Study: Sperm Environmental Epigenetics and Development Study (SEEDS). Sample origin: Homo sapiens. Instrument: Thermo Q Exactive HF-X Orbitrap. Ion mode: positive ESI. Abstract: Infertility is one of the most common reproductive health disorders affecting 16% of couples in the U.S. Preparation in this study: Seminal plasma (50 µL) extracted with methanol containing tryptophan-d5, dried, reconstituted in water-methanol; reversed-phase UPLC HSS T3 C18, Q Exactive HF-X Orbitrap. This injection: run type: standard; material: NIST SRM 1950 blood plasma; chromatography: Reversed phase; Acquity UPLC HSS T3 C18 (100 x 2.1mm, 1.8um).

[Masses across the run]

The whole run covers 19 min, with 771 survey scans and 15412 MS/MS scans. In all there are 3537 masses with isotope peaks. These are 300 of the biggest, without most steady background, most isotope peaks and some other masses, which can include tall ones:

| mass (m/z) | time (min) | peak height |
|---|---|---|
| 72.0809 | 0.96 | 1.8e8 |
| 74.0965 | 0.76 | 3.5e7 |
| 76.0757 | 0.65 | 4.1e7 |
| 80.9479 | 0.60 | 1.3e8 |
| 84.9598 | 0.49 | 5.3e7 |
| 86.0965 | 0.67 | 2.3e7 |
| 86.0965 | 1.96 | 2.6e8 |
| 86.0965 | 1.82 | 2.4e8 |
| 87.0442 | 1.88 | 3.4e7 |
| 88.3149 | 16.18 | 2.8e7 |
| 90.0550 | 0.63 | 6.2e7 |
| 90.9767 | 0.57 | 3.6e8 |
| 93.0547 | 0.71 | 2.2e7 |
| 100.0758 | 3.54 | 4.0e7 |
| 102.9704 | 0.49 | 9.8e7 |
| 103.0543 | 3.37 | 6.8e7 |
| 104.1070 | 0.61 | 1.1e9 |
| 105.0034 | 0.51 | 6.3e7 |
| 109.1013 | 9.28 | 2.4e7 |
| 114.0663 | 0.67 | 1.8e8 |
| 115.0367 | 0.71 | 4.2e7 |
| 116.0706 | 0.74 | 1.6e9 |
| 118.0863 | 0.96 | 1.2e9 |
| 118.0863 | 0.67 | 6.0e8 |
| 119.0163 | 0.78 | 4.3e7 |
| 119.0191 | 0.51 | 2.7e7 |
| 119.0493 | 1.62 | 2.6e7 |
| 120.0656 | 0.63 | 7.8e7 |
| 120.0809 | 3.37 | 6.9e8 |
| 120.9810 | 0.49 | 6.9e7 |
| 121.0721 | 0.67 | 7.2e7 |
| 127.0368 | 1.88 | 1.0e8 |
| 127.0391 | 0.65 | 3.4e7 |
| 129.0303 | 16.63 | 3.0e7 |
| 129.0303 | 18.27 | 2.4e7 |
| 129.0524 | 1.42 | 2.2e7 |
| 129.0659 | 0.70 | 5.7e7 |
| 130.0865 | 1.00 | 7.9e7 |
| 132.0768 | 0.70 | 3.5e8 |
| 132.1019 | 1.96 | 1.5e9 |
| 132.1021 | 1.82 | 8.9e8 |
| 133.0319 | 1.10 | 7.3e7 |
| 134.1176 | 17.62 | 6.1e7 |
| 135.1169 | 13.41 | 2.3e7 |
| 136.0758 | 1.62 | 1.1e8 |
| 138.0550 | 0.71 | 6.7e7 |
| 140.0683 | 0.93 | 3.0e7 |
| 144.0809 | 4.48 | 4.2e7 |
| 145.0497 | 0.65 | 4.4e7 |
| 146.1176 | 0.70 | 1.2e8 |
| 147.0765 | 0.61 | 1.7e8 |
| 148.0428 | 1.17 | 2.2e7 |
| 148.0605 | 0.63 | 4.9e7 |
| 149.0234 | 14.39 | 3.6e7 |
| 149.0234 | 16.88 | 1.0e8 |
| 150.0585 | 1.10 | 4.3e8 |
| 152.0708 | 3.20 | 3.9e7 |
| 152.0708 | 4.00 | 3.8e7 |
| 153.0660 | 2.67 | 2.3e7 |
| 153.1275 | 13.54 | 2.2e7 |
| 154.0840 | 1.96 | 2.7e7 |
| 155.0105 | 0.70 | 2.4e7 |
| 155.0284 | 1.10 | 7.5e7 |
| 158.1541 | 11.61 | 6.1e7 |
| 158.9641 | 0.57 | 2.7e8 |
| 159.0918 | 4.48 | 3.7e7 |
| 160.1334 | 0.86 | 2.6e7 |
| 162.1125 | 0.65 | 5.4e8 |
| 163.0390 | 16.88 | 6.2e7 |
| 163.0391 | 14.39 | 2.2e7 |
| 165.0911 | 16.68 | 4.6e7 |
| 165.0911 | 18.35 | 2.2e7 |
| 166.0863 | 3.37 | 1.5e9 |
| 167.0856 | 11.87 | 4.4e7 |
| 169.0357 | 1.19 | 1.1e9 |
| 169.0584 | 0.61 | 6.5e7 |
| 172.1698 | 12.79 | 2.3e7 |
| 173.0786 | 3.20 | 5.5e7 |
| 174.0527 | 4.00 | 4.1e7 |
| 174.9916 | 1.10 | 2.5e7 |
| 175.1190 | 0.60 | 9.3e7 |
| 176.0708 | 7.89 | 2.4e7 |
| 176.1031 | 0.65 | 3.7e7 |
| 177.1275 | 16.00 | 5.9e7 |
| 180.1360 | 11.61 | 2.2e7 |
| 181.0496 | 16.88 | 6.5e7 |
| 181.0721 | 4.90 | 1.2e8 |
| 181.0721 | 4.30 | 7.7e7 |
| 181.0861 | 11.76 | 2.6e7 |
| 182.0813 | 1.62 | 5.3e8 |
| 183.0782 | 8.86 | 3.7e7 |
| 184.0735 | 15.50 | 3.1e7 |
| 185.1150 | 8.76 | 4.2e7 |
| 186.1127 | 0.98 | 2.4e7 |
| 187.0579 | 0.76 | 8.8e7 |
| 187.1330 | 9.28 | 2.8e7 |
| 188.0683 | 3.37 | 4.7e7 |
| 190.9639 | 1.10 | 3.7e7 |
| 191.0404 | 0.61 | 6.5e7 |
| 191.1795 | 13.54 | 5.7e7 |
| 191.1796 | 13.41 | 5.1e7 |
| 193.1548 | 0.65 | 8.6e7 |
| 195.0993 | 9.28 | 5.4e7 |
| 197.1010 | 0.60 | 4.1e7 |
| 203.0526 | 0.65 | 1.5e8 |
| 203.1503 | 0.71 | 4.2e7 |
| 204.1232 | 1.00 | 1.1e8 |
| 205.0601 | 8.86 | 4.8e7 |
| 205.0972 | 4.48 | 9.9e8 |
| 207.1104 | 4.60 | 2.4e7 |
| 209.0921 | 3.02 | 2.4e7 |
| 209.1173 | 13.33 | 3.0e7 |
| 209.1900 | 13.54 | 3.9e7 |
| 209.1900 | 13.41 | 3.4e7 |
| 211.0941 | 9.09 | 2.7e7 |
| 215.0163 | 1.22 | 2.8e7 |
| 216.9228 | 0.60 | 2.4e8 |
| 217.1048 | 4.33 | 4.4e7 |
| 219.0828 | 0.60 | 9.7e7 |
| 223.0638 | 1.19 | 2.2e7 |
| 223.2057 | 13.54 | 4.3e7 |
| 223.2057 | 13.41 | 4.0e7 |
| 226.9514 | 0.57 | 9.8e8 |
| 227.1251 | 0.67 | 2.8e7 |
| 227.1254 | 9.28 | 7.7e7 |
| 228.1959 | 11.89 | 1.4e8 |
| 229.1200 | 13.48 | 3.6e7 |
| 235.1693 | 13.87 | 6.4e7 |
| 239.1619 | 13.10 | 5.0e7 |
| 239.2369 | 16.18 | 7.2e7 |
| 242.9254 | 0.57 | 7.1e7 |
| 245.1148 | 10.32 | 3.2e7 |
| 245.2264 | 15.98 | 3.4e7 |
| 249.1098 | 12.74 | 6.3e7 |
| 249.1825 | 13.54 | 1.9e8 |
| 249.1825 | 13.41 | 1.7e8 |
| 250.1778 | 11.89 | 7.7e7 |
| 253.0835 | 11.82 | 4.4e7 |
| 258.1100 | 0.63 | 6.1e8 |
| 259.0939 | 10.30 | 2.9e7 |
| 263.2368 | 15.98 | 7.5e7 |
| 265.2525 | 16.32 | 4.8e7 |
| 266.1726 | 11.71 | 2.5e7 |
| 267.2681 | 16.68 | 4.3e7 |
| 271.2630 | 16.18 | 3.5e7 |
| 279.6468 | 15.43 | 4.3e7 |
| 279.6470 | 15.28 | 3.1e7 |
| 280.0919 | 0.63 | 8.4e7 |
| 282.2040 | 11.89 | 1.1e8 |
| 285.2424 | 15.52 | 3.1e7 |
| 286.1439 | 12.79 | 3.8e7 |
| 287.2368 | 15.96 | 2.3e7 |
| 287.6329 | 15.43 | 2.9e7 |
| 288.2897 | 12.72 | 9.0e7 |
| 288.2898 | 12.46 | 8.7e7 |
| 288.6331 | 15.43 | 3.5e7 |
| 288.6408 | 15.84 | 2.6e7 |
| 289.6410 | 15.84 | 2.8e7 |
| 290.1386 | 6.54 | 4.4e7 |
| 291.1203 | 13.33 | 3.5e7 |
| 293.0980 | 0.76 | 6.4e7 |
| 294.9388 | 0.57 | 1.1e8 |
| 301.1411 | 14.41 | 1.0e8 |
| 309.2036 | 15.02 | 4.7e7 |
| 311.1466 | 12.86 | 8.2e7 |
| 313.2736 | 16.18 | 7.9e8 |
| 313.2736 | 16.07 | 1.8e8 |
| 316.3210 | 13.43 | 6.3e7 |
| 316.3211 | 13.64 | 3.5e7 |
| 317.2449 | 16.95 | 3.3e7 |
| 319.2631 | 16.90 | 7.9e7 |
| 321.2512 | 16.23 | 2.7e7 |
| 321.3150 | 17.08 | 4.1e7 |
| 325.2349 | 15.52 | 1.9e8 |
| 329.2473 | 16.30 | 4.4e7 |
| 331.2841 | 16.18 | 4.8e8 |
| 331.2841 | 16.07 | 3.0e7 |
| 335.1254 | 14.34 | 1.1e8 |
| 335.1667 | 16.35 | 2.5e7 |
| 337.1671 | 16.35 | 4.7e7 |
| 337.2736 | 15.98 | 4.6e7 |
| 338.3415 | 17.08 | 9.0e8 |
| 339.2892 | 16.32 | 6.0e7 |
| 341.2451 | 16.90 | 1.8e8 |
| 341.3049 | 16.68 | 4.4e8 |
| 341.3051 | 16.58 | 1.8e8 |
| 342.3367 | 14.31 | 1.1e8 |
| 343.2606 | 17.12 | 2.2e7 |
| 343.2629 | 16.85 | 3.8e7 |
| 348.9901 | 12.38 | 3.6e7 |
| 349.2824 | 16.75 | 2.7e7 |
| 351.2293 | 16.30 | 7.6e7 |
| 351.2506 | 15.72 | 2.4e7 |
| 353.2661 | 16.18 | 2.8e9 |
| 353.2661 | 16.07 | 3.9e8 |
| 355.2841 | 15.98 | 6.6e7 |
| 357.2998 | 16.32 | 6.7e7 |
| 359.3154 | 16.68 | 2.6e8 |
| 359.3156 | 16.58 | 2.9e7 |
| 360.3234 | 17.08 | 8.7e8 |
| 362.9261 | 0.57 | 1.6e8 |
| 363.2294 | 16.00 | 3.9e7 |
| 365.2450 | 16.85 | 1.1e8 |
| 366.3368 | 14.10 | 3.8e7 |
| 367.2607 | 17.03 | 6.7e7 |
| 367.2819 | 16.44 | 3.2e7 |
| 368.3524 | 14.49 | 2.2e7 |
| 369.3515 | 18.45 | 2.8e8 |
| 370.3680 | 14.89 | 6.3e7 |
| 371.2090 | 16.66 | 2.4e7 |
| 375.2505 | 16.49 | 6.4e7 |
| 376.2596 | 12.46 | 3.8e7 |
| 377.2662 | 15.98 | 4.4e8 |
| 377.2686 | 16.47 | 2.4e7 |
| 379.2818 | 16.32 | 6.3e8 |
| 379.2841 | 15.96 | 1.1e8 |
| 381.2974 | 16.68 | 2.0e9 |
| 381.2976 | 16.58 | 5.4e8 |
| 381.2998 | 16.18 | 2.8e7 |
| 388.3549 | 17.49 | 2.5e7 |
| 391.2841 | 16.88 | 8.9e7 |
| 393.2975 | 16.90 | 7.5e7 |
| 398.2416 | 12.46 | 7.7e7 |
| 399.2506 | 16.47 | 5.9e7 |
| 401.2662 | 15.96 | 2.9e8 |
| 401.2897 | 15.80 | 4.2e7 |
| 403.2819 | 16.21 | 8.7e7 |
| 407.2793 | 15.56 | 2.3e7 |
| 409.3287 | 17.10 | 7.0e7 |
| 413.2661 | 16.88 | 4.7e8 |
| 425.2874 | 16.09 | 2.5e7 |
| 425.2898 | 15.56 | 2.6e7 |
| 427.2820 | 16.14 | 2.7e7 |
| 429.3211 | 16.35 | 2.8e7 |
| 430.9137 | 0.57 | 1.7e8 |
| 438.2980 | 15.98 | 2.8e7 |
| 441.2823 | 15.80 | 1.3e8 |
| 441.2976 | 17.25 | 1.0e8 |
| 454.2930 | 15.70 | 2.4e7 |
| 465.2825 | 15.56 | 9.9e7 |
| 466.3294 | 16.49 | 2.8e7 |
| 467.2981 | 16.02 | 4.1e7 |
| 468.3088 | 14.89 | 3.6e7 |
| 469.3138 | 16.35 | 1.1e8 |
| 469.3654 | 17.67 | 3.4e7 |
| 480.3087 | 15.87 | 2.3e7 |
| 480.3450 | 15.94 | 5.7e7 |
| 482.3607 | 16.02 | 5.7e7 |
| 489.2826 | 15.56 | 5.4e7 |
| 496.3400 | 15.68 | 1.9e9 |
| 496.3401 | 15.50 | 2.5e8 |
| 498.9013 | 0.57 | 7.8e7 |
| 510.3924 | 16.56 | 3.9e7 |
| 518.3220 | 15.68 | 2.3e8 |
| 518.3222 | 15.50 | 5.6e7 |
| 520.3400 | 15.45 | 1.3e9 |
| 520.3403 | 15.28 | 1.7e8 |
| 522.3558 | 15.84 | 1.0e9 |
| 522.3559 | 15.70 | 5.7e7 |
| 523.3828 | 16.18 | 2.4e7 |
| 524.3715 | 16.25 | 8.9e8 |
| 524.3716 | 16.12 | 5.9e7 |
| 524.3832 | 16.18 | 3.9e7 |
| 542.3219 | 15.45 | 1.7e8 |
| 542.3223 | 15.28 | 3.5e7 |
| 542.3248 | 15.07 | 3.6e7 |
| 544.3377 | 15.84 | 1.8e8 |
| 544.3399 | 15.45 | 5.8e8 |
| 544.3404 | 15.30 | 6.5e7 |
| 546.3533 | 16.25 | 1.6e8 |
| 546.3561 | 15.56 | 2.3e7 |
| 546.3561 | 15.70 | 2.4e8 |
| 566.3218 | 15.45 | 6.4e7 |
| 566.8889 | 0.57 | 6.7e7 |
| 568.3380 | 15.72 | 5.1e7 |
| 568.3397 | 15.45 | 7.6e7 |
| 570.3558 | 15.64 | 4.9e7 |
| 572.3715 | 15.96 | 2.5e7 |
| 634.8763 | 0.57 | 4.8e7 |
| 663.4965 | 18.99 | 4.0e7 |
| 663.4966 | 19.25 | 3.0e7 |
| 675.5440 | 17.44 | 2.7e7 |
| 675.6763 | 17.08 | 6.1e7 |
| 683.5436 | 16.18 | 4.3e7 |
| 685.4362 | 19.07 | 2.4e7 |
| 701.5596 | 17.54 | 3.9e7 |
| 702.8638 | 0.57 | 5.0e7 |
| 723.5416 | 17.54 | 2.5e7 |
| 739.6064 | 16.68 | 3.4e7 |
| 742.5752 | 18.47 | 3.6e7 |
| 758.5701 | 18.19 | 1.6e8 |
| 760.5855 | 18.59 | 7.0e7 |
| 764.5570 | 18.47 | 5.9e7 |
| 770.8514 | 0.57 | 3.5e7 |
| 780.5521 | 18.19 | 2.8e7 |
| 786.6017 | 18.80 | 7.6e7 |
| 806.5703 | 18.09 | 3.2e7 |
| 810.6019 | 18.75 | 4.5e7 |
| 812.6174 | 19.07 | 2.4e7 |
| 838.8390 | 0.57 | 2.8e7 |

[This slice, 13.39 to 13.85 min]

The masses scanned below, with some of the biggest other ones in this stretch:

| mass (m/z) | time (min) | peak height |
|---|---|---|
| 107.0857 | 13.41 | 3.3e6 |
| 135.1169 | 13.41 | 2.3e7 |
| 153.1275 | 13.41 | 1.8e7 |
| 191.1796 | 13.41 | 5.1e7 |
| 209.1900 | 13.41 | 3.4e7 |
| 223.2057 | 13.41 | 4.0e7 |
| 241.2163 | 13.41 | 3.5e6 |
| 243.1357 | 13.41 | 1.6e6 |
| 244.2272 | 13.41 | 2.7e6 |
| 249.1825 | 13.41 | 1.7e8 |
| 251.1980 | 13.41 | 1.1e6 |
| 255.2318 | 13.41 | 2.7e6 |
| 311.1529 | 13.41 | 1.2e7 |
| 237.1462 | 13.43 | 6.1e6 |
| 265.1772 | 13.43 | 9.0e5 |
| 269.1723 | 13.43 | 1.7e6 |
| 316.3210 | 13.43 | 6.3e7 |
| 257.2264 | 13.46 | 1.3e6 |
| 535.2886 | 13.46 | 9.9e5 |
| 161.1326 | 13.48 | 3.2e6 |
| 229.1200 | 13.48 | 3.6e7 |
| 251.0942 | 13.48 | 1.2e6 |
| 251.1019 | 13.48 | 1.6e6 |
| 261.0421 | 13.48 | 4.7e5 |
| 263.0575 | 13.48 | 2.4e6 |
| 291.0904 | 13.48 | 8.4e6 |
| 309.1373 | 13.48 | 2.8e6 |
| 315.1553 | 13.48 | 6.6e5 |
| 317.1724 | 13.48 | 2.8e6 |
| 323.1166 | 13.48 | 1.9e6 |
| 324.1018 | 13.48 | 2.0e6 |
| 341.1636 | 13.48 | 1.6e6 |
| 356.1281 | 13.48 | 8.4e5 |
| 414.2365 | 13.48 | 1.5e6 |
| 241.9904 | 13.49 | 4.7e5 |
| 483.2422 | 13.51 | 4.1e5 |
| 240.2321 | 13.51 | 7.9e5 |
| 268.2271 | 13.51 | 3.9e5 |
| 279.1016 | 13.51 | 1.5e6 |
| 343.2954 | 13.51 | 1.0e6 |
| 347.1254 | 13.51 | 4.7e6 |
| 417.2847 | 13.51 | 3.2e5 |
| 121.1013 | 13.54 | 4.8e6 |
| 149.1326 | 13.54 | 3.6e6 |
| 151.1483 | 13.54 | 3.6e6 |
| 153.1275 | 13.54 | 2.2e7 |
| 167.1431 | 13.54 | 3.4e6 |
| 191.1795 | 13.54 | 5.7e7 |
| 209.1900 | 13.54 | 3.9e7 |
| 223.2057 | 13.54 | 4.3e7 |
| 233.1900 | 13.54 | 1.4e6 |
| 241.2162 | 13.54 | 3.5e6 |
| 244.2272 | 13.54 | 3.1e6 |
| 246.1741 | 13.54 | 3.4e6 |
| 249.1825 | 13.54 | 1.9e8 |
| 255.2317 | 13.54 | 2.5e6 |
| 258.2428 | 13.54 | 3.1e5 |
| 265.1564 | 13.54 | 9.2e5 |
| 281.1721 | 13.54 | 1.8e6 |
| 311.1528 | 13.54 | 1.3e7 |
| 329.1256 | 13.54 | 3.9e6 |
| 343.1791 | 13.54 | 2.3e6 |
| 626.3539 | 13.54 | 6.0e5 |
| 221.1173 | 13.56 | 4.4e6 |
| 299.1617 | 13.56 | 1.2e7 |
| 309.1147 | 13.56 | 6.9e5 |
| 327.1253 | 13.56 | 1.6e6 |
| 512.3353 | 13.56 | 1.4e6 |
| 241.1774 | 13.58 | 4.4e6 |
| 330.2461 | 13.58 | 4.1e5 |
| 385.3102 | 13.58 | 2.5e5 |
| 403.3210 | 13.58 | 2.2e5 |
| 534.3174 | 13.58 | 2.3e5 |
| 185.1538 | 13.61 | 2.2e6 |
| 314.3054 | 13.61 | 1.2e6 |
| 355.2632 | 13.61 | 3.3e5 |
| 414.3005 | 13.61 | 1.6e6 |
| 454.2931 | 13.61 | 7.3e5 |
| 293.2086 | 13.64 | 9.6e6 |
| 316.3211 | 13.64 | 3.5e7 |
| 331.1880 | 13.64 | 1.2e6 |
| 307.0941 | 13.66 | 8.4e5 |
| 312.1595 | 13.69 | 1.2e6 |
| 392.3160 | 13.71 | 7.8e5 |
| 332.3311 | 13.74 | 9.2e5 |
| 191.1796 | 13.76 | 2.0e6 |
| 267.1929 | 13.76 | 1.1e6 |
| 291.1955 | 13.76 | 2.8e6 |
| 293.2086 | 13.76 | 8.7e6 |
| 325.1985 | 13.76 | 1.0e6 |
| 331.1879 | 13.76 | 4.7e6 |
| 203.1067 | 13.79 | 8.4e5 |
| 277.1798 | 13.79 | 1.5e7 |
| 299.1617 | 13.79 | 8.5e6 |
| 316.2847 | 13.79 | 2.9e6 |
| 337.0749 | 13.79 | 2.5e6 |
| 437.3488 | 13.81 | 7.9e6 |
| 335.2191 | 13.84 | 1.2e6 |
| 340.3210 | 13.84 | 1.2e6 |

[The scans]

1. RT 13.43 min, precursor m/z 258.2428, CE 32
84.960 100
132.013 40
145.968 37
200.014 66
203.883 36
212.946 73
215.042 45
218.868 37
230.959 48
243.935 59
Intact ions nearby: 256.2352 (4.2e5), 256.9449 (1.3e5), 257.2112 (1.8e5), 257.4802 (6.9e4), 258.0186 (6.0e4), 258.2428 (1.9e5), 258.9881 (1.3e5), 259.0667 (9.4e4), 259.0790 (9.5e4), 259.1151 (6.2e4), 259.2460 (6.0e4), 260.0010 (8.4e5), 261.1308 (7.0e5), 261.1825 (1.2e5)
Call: Ion formula probably C15H32NO2+. Some main peaks are unassigned, so the spectrum may be mixed. The spectrum may be mixed.

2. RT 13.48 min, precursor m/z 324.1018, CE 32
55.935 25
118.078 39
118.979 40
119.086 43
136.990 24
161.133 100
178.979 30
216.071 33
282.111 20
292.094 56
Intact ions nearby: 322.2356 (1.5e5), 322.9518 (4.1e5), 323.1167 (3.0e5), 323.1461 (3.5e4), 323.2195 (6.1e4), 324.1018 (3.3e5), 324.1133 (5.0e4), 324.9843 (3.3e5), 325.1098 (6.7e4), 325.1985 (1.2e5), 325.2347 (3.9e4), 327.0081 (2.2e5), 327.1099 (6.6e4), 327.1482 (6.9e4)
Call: Low-mass fragments fit 161.133 C12H17+, 119.086 C9H11+. Formula: undetermined. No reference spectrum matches.

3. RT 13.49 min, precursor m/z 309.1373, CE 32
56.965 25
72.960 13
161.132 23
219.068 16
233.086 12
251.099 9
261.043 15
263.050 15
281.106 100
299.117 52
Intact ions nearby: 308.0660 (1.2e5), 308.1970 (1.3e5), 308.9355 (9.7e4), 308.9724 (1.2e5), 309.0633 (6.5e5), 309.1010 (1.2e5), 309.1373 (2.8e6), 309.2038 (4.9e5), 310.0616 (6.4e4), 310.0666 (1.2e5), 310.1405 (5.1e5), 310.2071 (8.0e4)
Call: Probably not a sample metabolite as such: calcium adduct ion, CaC16H24NONa+. Confidence 0.50.

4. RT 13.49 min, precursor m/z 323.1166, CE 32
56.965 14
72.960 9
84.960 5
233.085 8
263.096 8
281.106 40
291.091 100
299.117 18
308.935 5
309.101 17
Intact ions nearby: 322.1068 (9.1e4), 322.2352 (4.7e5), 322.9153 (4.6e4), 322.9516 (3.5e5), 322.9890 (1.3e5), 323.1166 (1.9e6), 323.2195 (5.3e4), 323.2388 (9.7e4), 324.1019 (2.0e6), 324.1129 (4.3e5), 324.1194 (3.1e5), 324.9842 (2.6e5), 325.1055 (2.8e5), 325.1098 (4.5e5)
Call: Losses from the precursor: CH4O to 291.091, C2H2O to 281.106. Formula: undetermined. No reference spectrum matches.

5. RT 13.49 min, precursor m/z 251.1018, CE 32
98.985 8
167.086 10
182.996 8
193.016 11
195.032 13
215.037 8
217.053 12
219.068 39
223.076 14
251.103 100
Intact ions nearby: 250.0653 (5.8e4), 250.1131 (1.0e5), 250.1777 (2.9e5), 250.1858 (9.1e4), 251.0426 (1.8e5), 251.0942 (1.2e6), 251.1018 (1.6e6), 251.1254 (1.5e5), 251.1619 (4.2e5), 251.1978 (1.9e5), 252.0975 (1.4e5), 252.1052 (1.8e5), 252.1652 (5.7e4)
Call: Formula: undetermined. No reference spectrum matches. The spectrum may be mixed.

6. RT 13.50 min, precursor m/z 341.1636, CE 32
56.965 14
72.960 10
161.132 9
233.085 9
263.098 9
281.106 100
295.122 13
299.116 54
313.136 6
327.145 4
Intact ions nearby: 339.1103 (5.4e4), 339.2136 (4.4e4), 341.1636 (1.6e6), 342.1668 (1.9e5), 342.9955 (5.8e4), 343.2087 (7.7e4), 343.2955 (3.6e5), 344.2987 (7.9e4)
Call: Losses from the precursor: C3H6 to 299.116, C2H6O to 295.122. Low-mass fragments fit 161.132 C12H17+. Formula: undetermined. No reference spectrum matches.

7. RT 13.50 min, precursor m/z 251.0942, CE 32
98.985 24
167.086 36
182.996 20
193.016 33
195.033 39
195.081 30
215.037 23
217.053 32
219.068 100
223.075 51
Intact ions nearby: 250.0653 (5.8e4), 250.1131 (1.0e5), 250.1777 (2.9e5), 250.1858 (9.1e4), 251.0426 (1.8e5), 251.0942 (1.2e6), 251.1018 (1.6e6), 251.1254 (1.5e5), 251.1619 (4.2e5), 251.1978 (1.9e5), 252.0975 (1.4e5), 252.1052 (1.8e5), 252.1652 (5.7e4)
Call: Losses from the precursor: CH4O to 219.068, C4H8 to 195.033. Formula candidates: C12H16N2O2P+ 0.42. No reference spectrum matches. The spectrum may be mixed.

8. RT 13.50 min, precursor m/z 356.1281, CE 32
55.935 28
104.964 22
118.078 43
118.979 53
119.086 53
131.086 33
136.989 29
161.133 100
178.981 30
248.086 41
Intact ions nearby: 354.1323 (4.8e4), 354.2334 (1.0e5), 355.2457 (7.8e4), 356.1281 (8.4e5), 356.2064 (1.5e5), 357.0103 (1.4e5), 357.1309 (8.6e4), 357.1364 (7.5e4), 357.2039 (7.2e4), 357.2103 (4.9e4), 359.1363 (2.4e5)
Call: Probably not a sample metabolite as such: iron adduct ion, FeC16H28O5+. Confidence 0.57.

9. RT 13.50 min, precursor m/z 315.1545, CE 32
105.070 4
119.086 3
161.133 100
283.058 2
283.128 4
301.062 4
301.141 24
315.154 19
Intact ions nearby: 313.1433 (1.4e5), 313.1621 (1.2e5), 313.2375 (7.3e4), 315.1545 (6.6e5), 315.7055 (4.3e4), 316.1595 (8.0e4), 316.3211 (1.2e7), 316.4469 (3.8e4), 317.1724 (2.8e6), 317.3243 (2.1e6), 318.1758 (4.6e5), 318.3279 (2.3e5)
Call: Low-mass fragments fit 161.133 C12H17+. Formula: undetermined. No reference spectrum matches.

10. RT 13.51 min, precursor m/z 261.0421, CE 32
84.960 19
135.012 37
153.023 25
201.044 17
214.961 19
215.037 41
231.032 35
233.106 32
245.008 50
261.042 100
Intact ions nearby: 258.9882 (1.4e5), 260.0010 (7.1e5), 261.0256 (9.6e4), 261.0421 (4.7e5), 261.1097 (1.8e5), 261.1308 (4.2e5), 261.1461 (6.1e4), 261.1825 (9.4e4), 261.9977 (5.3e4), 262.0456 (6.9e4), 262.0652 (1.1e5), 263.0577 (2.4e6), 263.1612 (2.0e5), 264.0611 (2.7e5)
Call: Losses from the precursor: CH2O to 231.032, CH2O2 to 215.037. Formula: undetermined. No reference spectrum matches. The spectrum may be mixed.

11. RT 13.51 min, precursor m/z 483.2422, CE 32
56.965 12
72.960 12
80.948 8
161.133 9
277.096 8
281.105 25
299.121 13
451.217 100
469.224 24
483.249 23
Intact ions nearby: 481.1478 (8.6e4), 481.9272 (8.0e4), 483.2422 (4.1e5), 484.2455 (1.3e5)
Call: Losses from the precursor: CH4O to 451.217. Low-mass fragments fit 161.133 C12H17+. Formula: undetermined. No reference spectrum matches.

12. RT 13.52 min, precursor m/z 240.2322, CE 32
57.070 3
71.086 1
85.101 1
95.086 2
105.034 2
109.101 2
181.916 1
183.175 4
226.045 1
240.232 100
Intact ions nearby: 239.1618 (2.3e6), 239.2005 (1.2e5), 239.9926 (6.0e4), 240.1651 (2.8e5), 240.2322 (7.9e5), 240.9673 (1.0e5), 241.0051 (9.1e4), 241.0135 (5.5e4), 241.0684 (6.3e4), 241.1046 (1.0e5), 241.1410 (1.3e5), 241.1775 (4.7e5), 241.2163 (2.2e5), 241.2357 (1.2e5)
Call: Composition C15H30NO+; not identified further. Confidence 0.97.
Fragment ions: 240.232 = C15H30NO+ (precursor); 183.175 = C12H23O+ (C3H7N lost); 109.101 = C8H13+; 95.086 = C7H11+; 85.101 = C6H13+; 71.086 = C5H11+; 57.070 = C4H9+
Possible structures for C15H31NO2 [M+H-H2O]+ (probability): 10% Lauric isopropanolamide, CCCCCCCCCCCC(=O)NCC(C)O; 90% none of these

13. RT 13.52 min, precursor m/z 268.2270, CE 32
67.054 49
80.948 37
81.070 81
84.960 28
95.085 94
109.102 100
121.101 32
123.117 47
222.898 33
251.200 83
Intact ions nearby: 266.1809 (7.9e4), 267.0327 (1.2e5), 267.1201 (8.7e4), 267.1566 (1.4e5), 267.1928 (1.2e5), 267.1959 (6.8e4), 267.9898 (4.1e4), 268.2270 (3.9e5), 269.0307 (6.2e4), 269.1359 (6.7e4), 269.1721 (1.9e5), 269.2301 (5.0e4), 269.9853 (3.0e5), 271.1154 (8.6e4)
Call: Composition C16H30NO2+; not identified further. Confidence 0.99.
Fragment ions: 123.117 = C9H15+; 121.101 = C9H13+; 109.102 = C8H13+; 95.085 = C7H11+; 81.070 = C6H9+; 67.054 = C5H7+

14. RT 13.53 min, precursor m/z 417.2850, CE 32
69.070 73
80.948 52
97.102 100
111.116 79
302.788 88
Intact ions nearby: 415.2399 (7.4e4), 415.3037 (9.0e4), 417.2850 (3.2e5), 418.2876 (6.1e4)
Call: Composition C22H41O7+; not identified further. Confidence 0.92.
Fragment ions: 111.116 = C8H15+; 97.102 = C7H13+; 69.070 = C5H9+
Possible structures for C22H40O7 [M+H]+ (probability): 25% Agaric Acid, CCCCCCCCCCCCCCCCC(C(=O)O)C(O)(CC(=O)O)C(=O)O; 75% none of these

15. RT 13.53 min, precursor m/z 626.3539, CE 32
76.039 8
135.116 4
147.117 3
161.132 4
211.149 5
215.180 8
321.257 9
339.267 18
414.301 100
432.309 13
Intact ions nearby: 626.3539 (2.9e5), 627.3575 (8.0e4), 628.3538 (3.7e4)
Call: C32H52NO11+; most likely C32H51NO11 as [M+H]+. No structure assigned. Confidence 0.91. Class: Steroids and steroid derivatives.
Fragment ions: 414.301 = C26H40NO3+; 321.257 = C24H33+; 215.180 = C16H23+; 211.149 = C16H19+; 161.132 = C12H17+; 135.116 = C10H15+; 76.039 = C2H6NO2+
Possible structures for C32H51NO11 [M+H]+ (probability): 24% Glycochenodeoxycholic acid 3-glucuronide, CC(CCC(=O)NCC(=O)O)C1CCC2C3C(O)CC4CC(OC5OC(C(=O)O)C(O)C(O)C5O)CCC4(C)C3CCC12C; 11% CC(CCC(=O)NCC(=O)O)C1CCC2C3CCC4CC(OC5OC(C(=O)O)C(O)C(O)C5O)CCC4(C)C3CC(O)C12C (in silico); 65% none of these

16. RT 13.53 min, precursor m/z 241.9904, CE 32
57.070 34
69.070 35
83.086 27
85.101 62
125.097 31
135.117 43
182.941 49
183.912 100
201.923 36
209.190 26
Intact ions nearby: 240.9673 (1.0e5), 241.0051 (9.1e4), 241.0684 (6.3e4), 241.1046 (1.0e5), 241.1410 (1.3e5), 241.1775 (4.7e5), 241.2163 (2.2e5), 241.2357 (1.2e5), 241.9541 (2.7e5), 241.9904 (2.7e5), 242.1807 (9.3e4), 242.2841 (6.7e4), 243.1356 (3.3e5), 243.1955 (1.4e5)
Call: Likely inorganic or metal-containing ion. This scan alone may not settle the call. Confidence 0.78. The spectrum may be mixed.

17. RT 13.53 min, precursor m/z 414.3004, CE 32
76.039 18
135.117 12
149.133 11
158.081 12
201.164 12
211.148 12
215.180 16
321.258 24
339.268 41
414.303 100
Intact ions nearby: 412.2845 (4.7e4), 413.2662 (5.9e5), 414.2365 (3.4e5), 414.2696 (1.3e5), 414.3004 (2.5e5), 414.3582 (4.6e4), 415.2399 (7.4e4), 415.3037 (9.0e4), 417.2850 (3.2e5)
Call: Composition C26H40NO3+; not identified further. Confidence 1.00. Class: Steroids and steroid derivatives. May be an in-source fragment.
Fragment ions: 414.303 = C26H40NO3+ (precursor); 339.268 = C24H35O+ (C2H5NO2 lost); 321.258 = C24H33+ (C2H7NO3 lost); 215.180 = C16H23+; 211.148 = C16H19+; 201.164 = C15H21+; 158.081 = C7H12NO3+; 149.133 = C11H17+; 135.117 = C10H15+; 76.039 = C2H6NO2+

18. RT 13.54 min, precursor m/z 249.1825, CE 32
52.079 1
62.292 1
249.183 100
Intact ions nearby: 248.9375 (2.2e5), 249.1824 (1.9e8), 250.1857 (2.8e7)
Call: Ion formula probably C14H26NaO2+. This ion alone may not settle the call.

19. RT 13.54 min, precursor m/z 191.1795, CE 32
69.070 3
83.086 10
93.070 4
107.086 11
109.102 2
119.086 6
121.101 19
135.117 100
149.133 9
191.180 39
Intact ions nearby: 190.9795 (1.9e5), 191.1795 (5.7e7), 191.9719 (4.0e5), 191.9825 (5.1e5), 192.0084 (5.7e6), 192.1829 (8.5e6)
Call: Composition C14H23+; not identified further. Confidence 1.00.
Fragment ions: 191.180 = C14H23+ (precursor); 149.133 = C11H17+ (C3H6 lost); 135.117 = C10H15+ (C4H8 lost); 121.101 = C9H13+ (C5H10 lost); 119.086 = C9H11+ (C5H12 lost); 107.086 = C8H11+ (C6H12 lost); 93.070 = C7H9+ (C7H14 lost); 83.086 = C6H11+

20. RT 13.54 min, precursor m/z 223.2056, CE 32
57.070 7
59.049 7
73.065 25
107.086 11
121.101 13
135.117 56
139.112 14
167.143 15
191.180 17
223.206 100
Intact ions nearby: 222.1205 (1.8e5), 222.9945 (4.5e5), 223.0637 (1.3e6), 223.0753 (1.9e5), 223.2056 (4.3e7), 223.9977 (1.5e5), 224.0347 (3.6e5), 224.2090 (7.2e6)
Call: Composition C15H27O+; not identified further. Confidence 1.00.
Fragment ions: 223.206 = C15H27O+ (precursor); 191.180 = C14H23+ (CH4O lost); 167.143 = C11H19O+ (C4H8 lost); 139.112 = C9H15O+ (C6H12 lost); 135.117 = C10H15+ (C5H12O lost); 121.101 = C9H13+; 107.086 = C8H11+; 73.065 = C4H9O+; 59.049 = C3H7O+; 57.070 = C4H9+

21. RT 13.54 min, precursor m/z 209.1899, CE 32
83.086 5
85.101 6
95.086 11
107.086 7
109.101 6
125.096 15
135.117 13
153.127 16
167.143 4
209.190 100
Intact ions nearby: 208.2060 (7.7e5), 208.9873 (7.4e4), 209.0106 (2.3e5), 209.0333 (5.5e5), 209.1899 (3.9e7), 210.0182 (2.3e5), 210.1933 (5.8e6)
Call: Composition C14H25O+; not identified further. Confidence 1.00.
Fragment ions: 209.190 = C14H25O+ (precursor); 167.143 = C11H19O+ (C3H6 lost); 153.127 = C10H17O+ (C4H8 lost); 135.117 = C10H15+ (C4H10O lost); 125.096 = C8H13O+ (C6H12 lost); 109.101 = C8H13+; 107.086 = C8H11+; 95.086 = C7H11+; 85.101 = C6H13+; 83.086 = C6H11+

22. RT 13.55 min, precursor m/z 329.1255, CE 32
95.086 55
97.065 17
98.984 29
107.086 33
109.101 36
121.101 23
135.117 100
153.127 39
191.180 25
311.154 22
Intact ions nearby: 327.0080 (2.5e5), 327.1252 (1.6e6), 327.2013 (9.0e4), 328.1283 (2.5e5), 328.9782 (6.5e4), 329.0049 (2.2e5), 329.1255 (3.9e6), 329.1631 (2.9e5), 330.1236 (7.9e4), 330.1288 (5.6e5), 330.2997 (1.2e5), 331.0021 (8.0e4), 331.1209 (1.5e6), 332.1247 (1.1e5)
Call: Low-mass fragments fit 153.127 C10H17O+, 135.117 C10H15+, 121.101 C9H13+, 109.101 C8H13+, 107.086 C8H11+, 97.065 C6H9O+, 95.086 C7H11+. Formula candidates: C15H22ClN2O4+ 0.11. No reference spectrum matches.

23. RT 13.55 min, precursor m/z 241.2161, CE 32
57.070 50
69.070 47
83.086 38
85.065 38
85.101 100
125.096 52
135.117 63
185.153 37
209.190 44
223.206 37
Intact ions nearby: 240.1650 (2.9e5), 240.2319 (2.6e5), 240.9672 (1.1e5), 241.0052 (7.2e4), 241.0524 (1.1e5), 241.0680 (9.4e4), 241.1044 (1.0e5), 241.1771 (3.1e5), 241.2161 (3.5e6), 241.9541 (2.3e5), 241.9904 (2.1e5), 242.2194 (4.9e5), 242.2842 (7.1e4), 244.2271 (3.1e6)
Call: Composition C15H29O2+; not identified further. Confidence 1.00.
Fragment ions: 223.206 = C15H27O+ (H2O lost); 209.190 = C14H25O+ (CH4O lost); 185.153 = C11H21O2+ (C4H8 lost); 125.096 = C8H13O+; 85.101 = C6H13+; 85.065 = C5H9O+; 83.086 = C6H11+; 69.070 = C5H9+; 57.070 = C4H9+

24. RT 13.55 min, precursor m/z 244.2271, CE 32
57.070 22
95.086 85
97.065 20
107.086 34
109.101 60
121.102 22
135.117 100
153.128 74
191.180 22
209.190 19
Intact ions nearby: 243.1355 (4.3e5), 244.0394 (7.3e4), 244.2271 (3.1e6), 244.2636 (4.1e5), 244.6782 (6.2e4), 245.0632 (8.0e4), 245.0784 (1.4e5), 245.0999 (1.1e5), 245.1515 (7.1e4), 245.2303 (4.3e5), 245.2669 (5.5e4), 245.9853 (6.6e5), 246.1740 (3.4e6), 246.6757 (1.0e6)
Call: Comes out with scan 18, and the two masses fit one molecule, C14H26O2, as [M+Na]+ there and [M+NH4]+ here. That would make the ion C14H30NO2+.
Fragment ions: 209.190 = C14H25O+ (H2O + NH3 lost); 191.180 = C14H23+ (2 H2O + NH3 lost); 121.102 = C9H13+; 109.101 = C8H13+; 107.086 = C8H11+; 97.065 = C6H9O+; 95.086 = C7H11+; 57.070 = C4H9+
Possible structures for C14H26O2 [M+NH4]+ (probability): 19% 2,4,7,9-Tetramethyl-5-decyne-4,7-diol, CC(C)CC(C)(O)C#CC(C)(O)CC(C)C; 9% 1,1-Diethoxy-3,7-dimethyl-2,6-octadiene, CCOC(C=C(C)CCC=C(C)C)OCC; 72% none of these

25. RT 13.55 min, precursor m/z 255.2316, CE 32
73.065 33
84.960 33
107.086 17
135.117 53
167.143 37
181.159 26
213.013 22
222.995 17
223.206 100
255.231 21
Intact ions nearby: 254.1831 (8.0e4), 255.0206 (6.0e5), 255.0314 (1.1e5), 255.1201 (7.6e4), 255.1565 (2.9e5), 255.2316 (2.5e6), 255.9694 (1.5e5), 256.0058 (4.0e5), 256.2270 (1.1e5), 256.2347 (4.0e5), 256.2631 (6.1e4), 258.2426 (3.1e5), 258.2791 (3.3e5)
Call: Composition C16H31O2+; not identified further. Confidence 1.00.
Fragment ions: 255.231 = C16H31O2+ (precursor); 223.206 = C15H27O+ (CH4O lost); 181.159 = C12H21O+ (C4H10O lost); 167.143 = C11H19O+ (C5H12O lost); 135.117 = C10H15+; 107.086 = C8H11+; 73.065 = C4H9O+

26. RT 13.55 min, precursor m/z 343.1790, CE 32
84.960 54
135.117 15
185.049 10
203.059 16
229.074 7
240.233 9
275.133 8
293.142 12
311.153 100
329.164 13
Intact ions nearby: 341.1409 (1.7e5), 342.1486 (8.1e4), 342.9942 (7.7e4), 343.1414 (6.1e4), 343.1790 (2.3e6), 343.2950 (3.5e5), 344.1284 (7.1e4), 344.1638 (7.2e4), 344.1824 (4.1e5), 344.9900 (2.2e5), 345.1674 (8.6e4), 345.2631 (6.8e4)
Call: Losses from the precursor: CH4O to 311.153. Low-mass fragments fit 135.117 C10H15+. Formula: undetermined. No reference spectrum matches.

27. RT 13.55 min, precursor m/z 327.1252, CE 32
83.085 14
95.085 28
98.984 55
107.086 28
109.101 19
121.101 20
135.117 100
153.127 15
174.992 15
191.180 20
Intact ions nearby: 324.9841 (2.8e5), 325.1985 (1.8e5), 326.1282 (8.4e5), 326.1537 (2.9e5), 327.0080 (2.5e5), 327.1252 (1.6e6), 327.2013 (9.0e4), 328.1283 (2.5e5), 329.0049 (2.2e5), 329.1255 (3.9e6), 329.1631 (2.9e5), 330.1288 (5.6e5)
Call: Low-mass fragments fit 153.127 C10H17O+, 135.117 C10H15+, 121.101 C9H13+, 109.101 C8H13+, 107.086 C8H11+, 95.085 C7H11+, 83.085 C6H11+. Formula: undetermined. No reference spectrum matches.

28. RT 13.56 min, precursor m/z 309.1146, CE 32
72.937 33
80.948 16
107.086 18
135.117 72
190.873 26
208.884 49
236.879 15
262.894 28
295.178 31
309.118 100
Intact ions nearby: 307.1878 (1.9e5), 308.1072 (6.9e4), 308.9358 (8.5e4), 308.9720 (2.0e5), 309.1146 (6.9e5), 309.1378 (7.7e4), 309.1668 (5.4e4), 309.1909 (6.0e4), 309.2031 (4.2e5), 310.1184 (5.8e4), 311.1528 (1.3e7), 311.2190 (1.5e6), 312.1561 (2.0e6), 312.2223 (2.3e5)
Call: Low-mass fragments fit 135.117 C10H15+, 107.086 C8H11+. Formula: undetermined. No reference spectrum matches. The spectrum may be mixed.

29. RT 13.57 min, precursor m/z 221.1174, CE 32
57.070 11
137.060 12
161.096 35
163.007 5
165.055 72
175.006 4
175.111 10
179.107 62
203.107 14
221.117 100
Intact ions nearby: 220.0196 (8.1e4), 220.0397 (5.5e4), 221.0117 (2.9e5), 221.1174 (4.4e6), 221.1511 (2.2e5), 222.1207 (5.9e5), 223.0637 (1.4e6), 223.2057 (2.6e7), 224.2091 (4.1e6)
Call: Composition C13H17O3+; not identified further. May be an in-source fragment. Confidence 1.00.
Fragment ions: 221.117 = C13H17O3+ (precursor); 203.107 = C13H15O2+ (H2O lost); 179.107 = C11H15O2+ (C2H2O lost); 175.111 = C12H15O+ (CH2O2 lost); 165.055 = C9H9O3+ (C4H8 lost); 161.096 = C11H13O+ (C2H4O2 lost); 137.060 = C8H9O2+ (C5H8O lost); 57.070 = C4H9+

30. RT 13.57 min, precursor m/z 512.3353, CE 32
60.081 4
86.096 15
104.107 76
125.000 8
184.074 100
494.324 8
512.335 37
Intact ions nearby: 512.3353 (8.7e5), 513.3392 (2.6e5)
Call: A weak lead: LPC 16:0;O, C24H50NO8P, [M+H]+. Confidence 0.99.
Fragment ions: 512.335 = C24H51NO8P+ (precursor); 494.324 = C24H49NO7P+ (H2O lost); 184.074 = C5H15NO4P+; 125.000 = C2H6O4P+; 104.107 = C5H14NO+; 86.096 = C5H12N+

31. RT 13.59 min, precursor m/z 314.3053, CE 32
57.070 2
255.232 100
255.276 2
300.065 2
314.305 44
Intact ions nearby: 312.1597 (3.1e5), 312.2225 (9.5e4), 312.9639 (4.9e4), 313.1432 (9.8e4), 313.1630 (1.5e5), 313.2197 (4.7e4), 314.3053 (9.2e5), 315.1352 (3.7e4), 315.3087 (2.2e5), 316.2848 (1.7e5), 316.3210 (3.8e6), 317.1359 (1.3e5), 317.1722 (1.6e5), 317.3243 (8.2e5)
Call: Tentatively trimethyl(2-tetradecanoyloxyethyl)azanium, CCCCCCCCCCCCCC(=O)OCC[N+](C)(C)C or a related isomer (C19H40NO2, [M]+). Confidence 0.54. Class: Organonitrogen compounds.
Fragment ions: 314.305 = C19H40NO2+ (precursor); 255.232 = C16H31O2+ (C3H9N lost)

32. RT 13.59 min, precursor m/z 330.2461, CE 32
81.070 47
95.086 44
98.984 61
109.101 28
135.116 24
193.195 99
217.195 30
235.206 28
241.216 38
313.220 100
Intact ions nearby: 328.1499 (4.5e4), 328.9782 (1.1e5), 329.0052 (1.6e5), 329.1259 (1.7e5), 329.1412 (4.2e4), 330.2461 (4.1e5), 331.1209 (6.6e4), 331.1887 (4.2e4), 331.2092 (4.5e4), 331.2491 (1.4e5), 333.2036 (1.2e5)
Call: Losses from the precursor: NH3 to 313.220. Low-mass fragments fit 109.101 C8H13+, 95.086 C7H11+, 81.070 C6H9+. Formula: undetermined. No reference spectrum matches.

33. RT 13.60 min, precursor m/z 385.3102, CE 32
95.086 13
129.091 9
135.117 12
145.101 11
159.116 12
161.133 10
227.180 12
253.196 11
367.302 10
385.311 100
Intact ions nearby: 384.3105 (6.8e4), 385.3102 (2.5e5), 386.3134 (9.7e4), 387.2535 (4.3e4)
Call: Composition C26H41O2+; not identified further. Confidence 1.00. Class: Steroids and steroid derivatives.
Fragment ions: 385.311 = C26H41O2+ (precursor); 253.196 = C19H25+; 227.180 = C17H23+; 161.133 = C12H17+; 159.116 = C12H15+; 145.101 = C11H13+; 135.117 = C10H15+; 129.091 = C7H13O2+; 95.086 = C7H11+

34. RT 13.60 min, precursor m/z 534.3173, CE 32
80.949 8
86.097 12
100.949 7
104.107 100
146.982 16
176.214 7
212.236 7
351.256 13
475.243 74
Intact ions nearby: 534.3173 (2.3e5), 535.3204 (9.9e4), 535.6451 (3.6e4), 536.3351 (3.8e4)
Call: A weak lead: LPC 16:0;O, C24H50NO8P, [M+Na]+. Confidence 0.95.
Fragment ions: 475.243 = C21H41NaO8P+ (C3H9N lost); 146.982 = C2H5NaO4P+; 104.107 = C5H14NO+; 86.097 = C5H12N+

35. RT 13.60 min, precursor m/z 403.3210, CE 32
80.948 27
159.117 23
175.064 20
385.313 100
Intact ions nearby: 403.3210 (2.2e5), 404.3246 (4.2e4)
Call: Ion formula probably C26H43O3+. This ion alone may not settle the call.

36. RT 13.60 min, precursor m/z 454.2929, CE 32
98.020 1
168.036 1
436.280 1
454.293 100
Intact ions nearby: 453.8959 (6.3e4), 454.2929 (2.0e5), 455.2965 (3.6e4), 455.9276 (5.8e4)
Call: Composition C26H41NNaO4+; not identified further. This ion alone may not settle the call.

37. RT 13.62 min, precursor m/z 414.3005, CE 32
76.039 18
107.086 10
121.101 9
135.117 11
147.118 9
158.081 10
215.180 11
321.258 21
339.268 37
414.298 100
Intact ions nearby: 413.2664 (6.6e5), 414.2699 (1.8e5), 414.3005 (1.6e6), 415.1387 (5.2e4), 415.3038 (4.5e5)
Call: Composition C26H40NO3+; not identified further. Confidence 1.00. Class: Steroids and steroid derivatives.
Fragment ions: 414.298 = C26H40NO3+ (precursor); 339.268 = C24H35O+ (C2H5NO2 lost); 321.258 = C24H33+ (C2H7NO3 lost); 215.180 = C16H23+; 158.081 = C7H12NO3+; 147.118 = C11H15+; 135.117 = C10H15+; 121.101 = C9H13+; 107.086 = C8H11+; 76.039 = C2H6NO2+

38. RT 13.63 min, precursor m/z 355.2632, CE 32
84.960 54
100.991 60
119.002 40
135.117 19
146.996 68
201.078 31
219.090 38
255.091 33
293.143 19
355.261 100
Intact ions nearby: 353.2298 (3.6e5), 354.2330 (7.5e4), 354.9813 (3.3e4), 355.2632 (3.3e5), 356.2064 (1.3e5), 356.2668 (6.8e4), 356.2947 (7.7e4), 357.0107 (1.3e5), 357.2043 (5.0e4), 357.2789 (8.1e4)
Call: Low-mass fragments fit 135.117 C10H15+. Formula: undetermined. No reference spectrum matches.

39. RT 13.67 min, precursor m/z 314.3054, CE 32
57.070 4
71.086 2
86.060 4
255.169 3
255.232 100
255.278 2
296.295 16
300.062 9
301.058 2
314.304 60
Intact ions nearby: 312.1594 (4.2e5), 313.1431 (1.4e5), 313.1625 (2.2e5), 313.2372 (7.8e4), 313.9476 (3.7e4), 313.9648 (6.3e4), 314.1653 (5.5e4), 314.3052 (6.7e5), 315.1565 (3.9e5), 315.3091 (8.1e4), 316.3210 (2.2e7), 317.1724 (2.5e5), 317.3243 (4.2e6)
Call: Composition C19H40NO2+; not identified further. Confidence 0.98.
Fragment ions: 314.304 = C19H40NO2+ (precursor); 296.295 = C19H38NO+ (H2O lost); 255.232 = C16H31O2+ (C3H9N lost); 86.060 = C4H8NO+

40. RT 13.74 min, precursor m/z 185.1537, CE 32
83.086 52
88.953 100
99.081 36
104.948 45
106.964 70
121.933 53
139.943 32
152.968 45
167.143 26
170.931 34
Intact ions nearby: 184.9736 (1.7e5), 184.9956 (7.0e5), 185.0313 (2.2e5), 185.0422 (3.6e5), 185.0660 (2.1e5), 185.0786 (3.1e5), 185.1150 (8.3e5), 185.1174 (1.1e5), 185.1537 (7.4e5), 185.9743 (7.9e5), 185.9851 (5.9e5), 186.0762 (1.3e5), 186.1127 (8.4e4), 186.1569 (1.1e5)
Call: C11H21O2+; most likely C11H20O2 as [M+H]+. No structure assigned. Some main peaks are unassigned, so the spectrum may be mixed. The spectrum may be mixed.

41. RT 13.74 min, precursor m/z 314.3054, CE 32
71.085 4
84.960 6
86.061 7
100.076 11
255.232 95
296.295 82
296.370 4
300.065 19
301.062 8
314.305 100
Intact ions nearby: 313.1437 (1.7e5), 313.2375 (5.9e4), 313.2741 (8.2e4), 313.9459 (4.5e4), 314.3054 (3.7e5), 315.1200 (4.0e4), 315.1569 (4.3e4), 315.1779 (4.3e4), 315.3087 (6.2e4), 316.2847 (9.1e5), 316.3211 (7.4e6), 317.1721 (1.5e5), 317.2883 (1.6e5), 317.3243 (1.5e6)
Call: Composition C19H40NO2+; not identified further. Confidence 0.98.
Fragment ions: 314.305 = C19H40NO2+ (precursor); 296.295 = C19H38NO+ (H2O lost); 255.232 = C16H31O2+ (C3H9N lost); 100.076 = C5H10NO+; 86.061 = C4H8NO+; 71.085 = C5H11+

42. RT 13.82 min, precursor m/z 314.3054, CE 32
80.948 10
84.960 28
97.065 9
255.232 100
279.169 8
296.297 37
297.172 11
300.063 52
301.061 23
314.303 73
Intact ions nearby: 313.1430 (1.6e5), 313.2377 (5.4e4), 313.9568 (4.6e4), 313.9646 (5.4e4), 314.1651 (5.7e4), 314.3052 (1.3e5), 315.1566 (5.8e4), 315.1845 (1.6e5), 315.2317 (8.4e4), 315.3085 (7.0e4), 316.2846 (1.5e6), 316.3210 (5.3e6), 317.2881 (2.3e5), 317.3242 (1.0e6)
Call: Losses from the precursor: C3H9N to 255.232. Low-mass fragments fit 97.065 C6H9O+. Formula: undetermined. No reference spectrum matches. The spectrum may be mixed.

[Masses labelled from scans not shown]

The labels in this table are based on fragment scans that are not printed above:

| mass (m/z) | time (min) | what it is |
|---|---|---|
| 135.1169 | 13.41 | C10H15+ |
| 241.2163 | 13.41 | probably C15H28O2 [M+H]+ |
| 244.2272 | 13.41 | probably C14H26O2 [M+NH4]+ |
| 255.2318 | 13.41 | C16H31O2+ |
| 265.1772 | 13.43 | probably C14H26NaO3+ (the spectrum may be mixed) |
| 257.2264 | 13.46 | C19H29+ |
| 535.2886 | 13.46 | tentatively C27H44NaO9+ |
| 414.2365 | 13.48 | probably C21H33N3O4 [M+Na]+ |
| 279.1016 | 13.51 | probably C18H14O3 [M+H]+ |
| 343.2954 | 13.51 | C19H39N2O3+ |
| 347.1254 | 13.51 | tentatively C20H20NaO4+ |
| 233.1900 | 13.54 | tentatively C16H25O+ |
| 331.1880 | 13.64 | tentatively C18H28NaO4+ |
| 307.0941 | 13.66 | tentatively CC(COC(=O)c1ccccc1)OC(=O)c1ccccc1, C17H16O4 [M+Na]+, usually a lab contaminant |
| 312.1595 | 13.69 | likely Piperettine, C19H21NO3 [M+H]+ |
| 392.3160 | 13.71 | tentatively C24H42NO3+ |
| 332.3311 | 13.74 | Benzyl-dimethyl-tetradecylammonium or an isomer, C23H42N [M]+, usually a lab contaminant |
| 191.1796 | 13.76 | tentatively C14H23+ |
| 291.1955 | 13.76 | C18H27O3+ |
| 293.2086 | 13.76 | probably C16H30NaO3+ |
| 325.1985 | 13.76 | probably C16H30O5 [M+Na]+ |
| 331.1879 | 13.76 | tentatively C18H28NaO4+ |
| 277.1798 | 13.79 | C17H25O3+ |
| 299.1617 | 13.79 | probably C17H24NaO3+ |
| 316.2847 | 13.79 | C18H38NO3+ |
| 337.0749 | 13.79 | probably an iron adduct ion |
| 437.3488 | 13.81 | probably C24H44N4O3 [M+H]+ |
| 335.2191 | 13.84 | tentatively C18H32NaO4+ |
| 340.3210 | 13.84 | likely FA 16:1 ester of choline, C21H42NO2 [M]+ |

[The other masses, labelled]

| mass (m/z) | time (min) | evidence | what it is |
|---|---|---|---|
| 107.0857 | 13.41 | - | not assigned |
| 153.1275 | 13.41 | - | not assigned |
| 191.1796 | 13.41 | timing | probably [M+H-2H2O]+ of the molecule that gives 244.2272 (C14H26O2) |
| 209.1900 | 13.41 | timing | probably [M+H-H2O]+ of the molecule that gives 244.2272 (C14H26O2) |
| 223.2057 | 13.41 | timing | probably [M+H-H2O]+ of the molecule that gives 241.2163 (C15H28O2) |
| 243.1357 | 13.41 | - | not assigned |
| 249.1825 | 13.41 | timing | probably [M+Na]+ of the molecule that gives 244.2272 (C14H26O2) |
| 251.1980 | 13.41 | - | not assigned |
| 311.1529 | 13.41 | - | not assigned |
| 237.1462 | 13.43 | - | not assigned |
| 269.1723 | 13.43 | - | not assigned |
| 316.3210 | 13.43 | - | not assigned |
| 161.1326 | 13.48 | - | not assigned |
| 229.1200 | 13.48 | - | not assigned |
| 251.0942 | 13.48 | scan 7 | not assigned |
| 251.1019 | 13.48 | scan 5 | not assigned |
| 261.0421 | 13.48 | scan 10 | not assigned |
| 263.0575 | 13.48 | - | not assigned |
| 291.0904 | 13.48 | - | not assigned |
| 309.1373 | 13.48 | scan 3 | probably a calcium adduct ion |
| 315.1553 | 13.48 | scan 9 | not assigned |
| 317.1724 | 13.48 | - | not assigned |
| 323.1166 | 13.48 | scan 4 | not assigned |
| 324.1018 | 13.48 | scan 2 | not assigned |
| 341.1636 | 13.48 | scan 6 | not assigned |
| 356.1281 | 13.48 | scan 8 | probably an iron adduct ion |
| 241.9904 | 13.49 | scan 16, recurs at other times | probably an inorganic or metal-containing ion (perhaps background, or a peak's tail) |
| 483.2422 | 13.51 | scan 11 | not assigned |
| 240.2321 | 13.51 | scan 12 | C15H30NO+ |
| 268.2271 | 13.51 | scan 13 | C16H30NO2+ |
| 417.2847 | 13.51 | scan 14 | C22H41O7+ |
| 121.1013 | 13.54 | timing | probably an in-source fragment of the molecule that gives 244.2272 (C14H26O2) |
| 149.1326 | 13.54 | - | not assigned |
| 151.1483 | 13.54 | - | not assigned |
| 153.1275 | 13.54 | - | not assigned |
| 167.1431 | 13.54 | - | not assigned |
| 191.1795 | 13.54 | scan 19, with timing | probably [M+H-2H2O]+ of the molecule that gives 244.2272 (C14H26O2) |
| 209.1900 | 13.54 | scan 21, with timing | probably [M+H-H2O]+ of the molecule that gives 244.2272 (C14H26O2) |
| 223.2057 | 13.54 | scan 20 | C15H27O+ |
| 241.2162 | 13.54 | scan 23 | C15H29O2+ |
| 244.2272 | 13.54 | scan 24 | probably C14H26O2 [M+NH4]+ |
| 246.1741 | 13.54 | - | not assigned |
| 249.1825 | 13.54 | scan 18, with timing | probably [M+Na]+ of the molecule that gives 244.2272 (C14H26O2) |
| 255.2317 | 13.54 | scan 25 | C16H31O2+ |
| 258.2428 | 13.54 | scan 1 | tentatively C15H32NO2+ (the spectrum may be mixed) |
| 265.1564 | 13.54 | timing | probably [M+K]+ of the molecule that gives 244.2272 (C14H26O2) |
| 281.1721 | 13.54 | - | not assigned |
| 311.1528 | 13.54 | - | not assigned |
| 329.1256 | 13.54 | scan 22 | not assigned |
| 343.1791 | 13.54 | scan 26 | not assigned |
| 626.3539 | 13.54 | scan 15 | probably C32H51NO11 [M+H]+ |
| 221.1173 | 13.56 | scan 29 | C13H17O3+ |
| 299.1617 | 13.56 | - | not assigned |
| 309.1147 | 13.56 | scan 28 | not assigned |
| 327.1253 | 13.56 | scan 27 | not assigned |
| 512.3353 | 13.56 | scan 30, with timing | probably [M+H]+ of the molecule that gives 534.3174 (tentatively LPC 16:0;O) |
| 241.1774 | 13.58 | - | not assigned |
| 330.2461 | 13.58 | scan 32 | not assigned |
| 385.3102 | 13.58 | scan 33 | C26H41O2+ |
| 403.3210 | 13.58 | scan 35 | tentatively C26H43O3+ |
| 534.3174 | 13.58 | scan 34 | tentatively LPC 16:0;O, C24H50NO8P [M+Na]+ |
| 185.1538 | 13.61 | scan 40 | probably C11H20O2 [M+H]+ (the spectrum may be mixed) |
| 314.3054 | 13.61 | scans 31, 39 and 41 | tentatively trimethyl(2-tetradecanoyloxyethyl)azanium or an isomer, C19H40NO2 [M]+ |
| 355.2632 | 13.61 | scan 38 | not assigned |
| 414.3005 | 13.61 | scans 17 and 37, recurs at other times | C26H40NO3+ (perhaps background, or a peak's tail) |
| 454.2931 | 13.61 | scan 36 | probably C26H41NNaO4+ |
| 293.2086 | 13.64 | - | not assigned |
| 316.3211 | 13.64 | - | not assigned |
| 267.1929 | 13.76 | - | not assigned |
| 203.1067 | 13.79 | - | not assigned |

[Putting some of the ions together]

- At 13.41 min, 2 masses probably come from one molecule, C15H28O2: 241.2163 [M+H]+ and 223.2057 [M+H-H2O]+.
- At 13.41 min, 4 masses probably come from one molecule, C14H26O2: 244.2272 [M+NH4]+, 249.1825 [M+Na]+, 209.1900 [M+H-H2O]+ and 191.1796 [M+H-2H2O]+.
- At 13.54 min, 6 masses probably come from one molecule, C14H26O2: 244.2272 [M+NH4]+, 249.1825 [M+Na]+, 265.1564 [M+K]+, 209.1900 [M+H-H2O]+, 191.1795 [M+H-2H2O]+ and 121.1013 fragment.
- At 13.58 min, 2 masses probably come from one molecule, tentatively LPC 16:0;O (C24H50NO8P): 534.3174 [M+Na]+ and 512.3353 [M+H]+.